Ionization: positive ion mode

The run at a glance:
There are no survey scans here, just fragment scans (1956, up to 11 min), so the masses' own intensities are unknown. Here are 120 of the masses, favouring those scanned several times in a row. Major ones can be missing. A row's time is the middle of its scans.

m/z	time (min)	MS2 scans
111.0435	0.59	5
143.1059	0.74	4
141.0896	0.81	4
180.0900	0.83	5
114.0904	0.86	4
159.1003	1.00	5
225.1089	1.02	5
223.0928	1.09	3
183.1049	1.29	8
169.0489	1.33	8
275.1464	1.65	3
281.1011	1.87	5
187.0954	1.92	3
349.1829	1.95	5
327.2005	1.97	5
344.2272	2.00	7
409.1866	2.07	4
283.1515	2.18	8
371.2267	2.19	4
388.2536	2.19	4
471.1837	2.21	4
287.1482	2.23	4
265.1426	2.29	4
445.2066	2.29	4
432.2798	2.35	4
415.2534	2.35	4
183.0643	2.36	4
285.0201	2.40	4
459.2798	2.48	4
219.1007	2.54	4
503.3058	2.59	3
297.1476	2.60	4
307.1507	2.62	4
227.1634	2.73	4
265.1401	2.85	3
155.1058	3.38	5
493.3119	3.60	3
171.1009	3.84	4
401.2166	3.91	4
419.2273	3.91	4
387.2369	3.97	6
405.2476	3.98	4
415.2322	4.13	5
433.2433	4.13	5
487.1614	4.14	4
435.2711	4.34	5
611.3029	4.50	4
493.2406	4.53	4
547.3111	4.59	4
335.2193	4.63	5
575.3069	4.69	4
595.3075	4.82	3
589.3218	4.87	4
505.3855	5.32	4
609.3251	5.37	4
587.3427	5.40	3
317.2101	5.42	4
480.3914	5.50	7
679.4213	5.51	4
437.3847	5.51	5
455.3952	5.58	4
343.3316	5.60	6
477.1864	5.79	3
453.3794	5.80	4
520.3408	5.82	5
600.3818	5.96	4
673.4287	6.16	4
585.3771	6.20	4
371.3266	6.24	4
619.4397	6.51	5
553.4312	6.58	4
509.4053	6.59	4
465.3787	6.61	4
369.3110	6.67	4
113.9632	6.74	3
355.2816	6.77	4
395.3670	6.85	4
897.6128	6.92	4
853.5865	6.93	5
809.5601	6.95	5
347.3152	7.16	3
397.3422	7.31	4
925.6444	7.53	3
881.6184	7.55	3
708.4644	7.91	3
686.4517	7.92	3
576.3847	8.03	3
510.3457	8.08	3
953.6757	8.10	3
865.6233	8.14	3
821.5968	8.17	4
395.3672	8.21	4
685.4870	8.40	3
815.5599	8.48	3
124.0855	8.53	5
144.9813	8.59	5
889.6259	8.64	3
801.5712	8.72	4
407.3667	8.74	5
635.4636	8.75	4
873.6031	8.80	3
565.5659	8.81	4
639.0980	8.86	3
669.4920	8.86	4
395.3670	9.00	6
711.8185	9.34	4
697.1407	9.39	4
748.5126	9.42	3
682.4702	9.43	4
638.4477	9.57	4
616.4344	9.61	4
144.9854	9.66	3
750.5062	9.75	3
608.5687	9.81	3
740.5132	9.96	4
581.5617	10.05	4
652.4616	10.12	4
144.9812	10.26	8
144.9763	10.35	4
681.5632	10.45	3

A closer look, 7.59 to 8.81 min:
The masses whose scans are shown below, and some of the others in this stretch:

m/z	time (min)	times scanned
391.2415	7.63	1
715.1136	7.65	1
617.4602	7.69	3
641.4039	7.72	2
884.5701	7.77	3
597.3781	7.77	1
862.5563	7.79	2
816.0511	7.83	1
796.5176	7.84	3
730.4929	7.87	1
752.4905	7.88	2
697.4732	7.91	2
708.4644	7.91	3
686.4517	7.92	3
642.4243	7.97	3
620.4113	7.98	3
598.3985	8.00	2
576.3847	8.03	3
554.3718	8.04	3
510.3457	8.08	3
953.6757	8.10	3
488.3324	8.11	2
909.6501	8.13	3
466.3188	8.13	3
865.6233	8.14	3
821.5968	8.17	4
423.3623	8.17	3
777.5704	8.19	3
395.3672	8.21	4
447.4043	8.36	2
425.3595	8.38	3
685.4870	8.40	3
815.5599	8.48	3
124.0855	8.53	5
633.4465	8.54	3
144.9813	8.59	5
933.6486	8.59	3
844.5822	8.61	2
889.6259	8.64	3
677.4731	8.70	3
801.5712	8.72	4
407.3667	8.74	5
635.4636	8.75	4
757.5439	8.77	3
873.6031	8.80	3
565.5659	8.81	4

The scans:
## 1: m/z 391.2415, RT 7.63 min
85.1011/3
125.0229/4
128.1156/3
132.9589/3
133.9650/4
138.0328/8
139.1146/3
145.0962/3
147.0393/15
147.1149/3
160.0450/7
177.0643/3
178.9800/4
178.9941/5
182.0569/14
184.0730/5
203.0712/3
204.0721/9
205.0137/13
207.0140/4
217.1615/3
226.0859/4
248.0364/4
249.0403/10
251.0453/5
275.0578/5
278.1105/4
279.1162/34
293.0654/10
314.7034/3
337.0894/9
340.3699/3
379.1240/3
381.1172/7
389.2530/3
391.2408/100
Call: Fragments with one fitting formula: 145.0962 C6H13N2O2+, 125.0229 C6H5O3+, 85.1011 C6H13+.

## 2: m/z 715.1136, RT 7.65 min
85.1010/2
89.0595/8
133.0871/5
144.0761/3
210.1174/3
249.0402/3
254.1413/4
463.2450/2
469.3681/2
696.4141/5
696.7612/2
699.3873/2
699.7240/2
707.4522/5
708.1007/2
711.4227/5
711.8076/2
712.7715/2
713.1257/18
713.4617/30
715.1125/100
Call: Fragments with one fitting formula: 89.0595 C4H9O2+, 85.1010 C6H13+.

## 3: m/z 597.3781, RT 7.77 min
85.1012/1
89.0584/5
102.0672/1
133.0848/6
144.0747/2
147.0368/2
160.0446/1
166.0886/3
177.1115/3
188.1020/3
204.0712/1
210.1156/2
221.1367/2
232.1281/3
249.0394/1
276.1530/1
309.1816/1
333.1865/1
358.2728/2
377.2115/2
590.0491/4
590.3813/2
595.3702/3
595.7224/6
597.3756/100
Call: Fragments with one fitting formula: 89.0584 C4H9O2+, 85.1012 C6H13+.

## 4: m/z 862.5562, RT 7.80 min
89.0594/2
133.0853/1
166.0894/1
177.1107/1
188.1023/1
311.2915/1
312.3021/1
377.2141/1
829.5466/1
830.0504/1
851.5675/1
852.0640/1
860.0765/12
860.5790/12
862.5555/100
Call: Fragments with one fitting formula: 133.0853 C6H13O3+, 89.0594 C4H9O2+.

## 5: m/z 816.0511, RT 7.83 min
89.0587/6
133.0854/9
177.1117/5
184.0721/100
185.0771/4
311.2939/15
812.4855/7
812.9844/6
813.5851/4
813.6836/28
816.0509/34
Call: Fragments with one fitting formula: 133.0854 C6H13O3+, 89.0587 C4H9O2+.

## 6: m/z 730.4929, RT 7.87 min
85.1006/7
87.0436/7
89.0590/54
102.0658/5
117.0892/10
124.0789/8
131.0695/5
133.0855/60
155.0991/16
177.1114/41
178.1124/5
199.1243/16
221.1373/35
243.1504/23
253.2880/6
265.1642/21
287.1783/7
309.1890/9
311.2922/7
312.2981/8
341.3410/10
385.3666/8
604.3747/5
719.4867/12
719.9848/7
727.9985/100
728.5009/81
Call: Fragments with one fitting formula: 133.0855 C6H13O3+, 131.0695 C6H11O3+, 89.0590 C4H9O2+, 87.0436 C4H7O2+, 85.1006 C6H13+.

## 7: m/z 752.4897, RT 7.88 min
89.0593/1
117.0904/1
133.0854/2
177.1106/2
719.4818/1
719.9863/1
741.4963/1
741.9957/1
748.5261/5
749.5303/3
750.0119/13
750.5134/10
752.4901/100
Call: Fragments with one fitting formula: 133.0854 C6H13O3+, 89.0593 C4H9O2+.

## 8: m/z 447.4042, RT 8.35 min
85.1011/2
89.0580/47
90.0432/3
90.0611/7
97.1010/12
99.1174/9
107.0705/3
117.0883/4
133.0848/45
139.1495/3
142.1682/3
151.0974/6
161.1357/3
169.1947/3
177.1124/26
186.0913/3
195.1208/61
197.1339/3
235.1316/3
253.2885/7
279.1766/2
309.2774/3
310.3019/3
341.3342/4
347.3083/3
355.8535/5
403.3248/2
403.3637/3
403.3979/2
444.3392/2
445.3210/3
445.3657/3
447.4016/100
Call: C26H55O5+; most likely C26H54O5 as [M+H]+. No structure assigned. Confidence 0.92.
Possible structures for C26H54O5 [M+H]+ (probability):
  0.49 2-[2-[2-(2-octadecoxyethoxy)ethoxy]ethoxy]ethanol, CCCCCCCCCCCCCCCCCCOCCOCCOCCOCCO
  0.51 not listed
Peak assignments:
  447.4016 C26H55O5+ precursor
  253.2885 C18H37+
  195.1208 C8H19O5+
  169.1947 C12H25+
  107.0705 C4H11O3+
  97.1010 C7H13+
  85.1011 C6H13+

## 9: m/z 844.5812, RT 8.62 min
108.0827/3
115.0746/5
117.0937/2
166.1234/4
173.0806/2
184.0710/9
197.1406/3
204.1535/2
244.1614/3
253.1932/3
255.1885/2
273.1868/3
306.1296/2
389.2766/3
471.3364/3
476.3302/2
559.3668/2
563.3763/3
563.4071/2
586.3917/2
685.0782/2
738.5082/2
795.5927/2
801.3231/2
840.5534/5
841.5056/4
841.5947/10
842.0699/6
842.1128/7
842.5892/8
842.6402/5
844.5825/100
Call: Level 4: C49H83NO8P+.
Peak assignments:
  844.5825 C49H83NO8P+ precursor
  563.4071 C37H55O4+
  306.1296 C9H25NO8P+
  253.1932 C19H25+
  173.0806 C8H13O4+
  115.0746 C6H11O2+

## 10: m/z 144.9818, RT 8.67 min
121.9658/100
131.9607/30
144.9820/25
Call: Reads as inorganic or metal-containing ion. Confidence 0.80.

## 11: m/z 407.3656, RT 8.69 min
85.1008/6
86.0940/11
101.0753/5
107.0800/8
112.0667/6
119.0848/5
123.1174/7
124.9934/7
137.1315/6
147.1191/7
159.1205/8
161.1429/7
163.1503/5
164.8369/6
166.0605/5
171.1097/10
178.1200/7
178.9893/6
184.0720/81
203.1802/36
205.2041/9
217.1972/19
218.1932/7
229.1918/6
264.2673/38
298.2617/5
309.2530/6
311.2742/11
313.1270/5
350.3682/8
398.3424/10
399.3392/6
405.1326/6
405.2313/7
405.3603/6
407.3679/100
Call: Fragments with one fitting formula: 137.1315 C10H17+, 119.0848 C9H11+, 85.1008 C6H13+.

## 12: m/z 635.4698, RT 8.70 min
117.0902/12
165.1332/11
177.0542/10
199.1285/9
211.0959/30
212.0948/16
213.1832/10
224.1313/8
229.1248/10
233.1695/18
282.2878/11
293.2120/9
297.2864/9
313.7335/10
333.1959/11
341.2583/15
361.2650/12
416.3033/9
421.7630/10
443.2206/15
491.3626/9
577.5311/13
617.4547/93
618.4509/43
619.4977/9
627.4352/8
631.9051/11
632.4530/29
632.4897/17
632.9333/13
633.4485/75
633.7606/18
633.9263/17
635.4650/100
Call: Neutral losses: H2O to 617.4547. Fragments with one fitting formula: 117.0902 C6H13O2+.

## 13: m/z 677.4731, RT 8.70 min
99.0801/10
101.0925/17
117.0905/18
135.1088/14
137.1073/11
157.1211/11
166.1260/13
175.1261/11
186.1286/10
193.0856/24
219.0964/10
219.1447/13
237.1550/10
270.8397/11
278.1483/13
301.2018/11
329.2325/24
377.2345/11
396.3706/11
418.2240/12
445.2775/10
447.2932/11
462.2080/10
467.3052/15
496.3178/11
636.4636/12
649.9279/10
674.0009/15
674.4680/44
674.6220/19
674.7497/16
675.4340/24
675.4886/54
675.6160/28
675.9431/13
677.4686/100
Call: Fragments with one fitting formula: 157.1211 C9H17O2+, 117.0905 C6H13O2+, 99.0801 C6H11O+.

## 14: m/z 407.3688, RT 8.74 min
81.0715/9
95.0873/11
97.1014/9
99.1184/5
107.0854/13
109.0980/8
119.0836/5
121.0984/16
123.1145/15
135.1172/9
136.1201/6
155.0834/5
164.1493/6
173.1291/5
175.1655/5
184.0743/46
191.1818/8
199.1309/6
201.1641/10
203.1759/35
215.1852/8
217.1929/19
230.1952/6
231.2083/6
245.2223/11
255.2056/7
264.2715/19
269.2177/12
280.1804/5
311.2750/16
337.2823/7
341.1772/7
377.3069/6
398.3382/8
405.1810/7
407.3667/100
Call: Fragments with one fitting formula: 107.0854 C8H11+.

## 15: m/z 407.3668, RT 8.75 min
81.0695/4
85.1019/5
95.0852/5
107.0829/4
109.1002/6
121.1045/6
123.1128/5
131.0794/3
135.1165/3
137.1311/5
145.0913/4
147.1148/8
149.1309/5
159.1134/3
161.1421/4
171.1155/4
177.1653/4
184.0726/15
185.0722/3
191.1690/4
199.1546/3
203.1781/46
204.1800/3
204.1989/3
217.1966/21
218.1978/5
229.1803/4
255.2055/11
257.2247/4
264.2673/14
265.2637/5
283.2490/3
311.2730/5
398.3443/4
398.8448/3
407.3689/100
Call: Fragments with one fitting formula: 171.1155 C13H15+, 149.1309 C11H17+, 137.1311 C10H17+, 135.1165 C10H15+, 109.1002 C8H13+, 95.0852 C7H11+, 81.0695 C6H9+.

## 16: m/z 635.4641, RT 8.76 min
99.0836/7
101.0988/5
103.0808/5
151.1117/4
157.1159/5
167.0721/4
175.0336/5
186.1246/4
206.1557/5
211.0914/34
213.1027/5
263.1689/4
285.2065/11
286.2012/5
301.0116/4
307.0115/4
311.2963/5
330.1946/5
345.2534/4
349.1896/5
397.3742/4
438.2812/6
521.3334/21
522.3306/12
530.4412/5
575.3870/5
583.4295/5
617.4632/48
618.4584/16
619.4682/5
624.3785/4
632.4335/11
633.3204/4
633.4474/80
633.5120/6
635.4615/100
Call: Best ion formula, uncertain: C41H63O5+. A better scan would help confirm this.

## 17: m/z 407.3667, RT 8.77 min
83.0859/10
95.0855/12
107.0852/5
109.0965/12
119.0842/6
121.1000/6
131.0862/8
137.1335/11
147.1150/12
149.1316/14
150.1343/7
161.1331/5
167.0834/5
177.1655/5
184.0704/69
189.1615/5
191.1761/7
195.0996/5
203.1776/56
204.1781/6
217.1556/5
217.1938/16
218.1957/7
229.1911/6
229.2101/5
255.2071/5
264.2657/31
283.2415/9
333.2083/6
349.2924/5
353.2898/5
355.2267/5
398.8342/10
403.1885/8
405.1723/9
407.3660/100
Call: Fragments with one fitting formula: 149.1316 C11H17+, 121.1000 C9H13+, 119.0842 C9H11+, 107.0852 C8H11+, 95.0855 C7H11+.

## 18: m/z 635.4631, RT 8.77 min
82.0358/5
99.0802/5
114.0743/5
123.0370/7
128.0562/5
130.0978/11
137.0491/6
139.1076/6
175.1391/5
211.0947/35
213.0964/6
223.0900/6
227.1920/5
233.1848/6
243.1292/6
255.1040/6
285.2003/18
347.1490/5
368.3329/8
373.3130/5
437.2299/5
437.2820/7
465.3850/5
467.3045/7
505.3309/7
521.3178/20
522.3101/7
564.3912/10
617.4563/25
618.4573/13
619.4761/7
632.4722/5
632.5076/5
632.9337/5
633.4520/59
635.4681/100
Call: Fragments with one fitting formula: 99.0802 C6H11O+.

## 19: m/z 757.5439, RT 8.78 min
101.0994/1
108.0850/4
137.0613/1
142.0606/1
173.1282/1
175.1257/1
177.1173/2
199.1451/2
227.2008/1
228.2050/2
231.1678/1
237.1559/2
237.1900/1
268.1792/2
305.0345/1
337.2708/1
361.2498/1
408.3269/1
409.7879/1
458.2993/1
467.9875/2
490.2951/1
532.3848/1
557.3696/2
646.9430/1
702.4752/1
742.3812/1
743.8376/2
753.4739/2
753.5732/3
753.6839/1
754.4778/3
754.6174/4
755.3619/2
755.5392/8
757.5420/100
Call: Best ion formula, uncertain: C40H78NaO11+. Another ion of the same compound would help confirm this.

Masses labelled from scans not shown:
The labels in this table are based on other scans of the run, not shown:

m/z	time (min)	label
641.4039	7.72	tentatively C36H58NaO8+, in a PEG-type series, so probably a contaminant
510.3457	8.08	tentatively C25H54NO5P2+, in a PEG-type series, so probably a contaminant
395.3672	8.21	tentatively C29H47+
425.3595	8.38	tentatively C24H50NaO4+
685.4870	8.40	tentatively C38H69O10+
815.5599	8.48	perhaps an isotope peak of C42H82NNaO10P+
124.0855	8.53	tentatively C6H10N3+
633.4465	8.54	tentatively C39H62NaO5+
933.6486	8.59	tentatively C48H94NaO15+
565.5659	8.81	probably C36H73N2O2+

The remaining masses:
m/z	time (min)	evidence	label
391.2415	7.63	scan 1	unlabelled
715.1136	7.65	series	probably a PEG-type polymer or detergent, in a series 44.026 Da apart in neutral mass
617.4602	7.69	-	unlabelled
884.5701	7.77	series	probably a PEG-type polymer or detergent, in a series 44.026 Da apart in neutral mass
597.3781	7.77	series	probably a PEG-type polymer or detergent, in a series 44.026 Da apart in neutral mass
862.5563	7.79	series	probably a PEG-type polymer or detergent, in a series 44.026 Da apart in neutral mass
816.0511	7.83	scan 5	unlabelled
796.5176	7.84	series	probably a PEG-type polymer or detergent, in a series 44.026 Da apart in neutral mass
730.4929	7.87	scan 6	unlabelled
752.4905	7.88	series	probably a PEG-type polymer or detergent, in a series 44.026 Da apart in neutral mass
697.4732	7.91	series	probably a PEG-type polymer or detergent, in a series 44.026 Da apart in neutral mass
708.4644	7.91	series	probably a PEG-type polymer or detergent, in a series 44.026 Da apart in neutral mass
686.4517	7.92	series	probably a PEG-type polymer or detergent, in a series 44.026 Da apart in neutral mass
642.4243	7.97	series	probably a PEG-type polymer or detergent, in a series 44.026 Da apart in neutral mass
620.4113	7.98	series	probably a PEG-type polymer or detergent, in a series 44.026 Da apart in neutral mass
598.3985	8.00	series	probably a PEG-type polymer or detergent, in a series 44.026 Da apart in neutral mass
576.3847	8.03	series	probably a PEG-type polymer or detergent, in a series 44.026 Da apart in neutral mass
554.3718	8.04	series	probably a PEG-type polymer or detergent, in a series 44.026 Da apart in neutral mass
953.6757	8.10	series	probably a PEG-type polymer or detergent, in a series 44.026 Da apart in neutral mass
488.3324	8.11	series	probably a PEG-type polymer or detergent, in a series 44.026 Da apart in neutral mass
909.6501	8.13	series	probably a PEG-type polymer or detergent, in a series 44.026 Da apart in neutral mass
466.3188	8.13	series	probably a PEG-type polymer or detergent, in a series 44.026 Da apart in neutral mass
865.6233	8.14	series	probably a PEG-type polymer or detergent, in a series 44.026 Da apart in neutral mass
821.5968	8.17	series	probably a PEG-type polymer or detergent, in a series 44.026 Da apart in neutral mass
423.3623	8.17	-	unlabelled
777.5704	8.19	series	probably a PEG-type polymer or detergent, in a series 44.026 Da apart in neutral mass
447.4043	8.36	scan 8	probably C26H54O5 [M+H]+, in a PEG-type series, so probably a contaminant
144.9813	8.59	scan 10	probably an inorganic or metal-containing ion
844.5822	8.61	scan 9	C49H83NO8P+
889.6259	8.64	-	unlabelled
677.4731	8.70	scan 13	unlabelled
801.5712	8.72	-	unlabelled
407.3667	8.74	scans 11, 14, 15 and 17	unlabelled
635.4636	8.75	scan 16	tentatively C41H63O5+
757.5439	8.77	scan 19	tentatively C40H78NaO11+
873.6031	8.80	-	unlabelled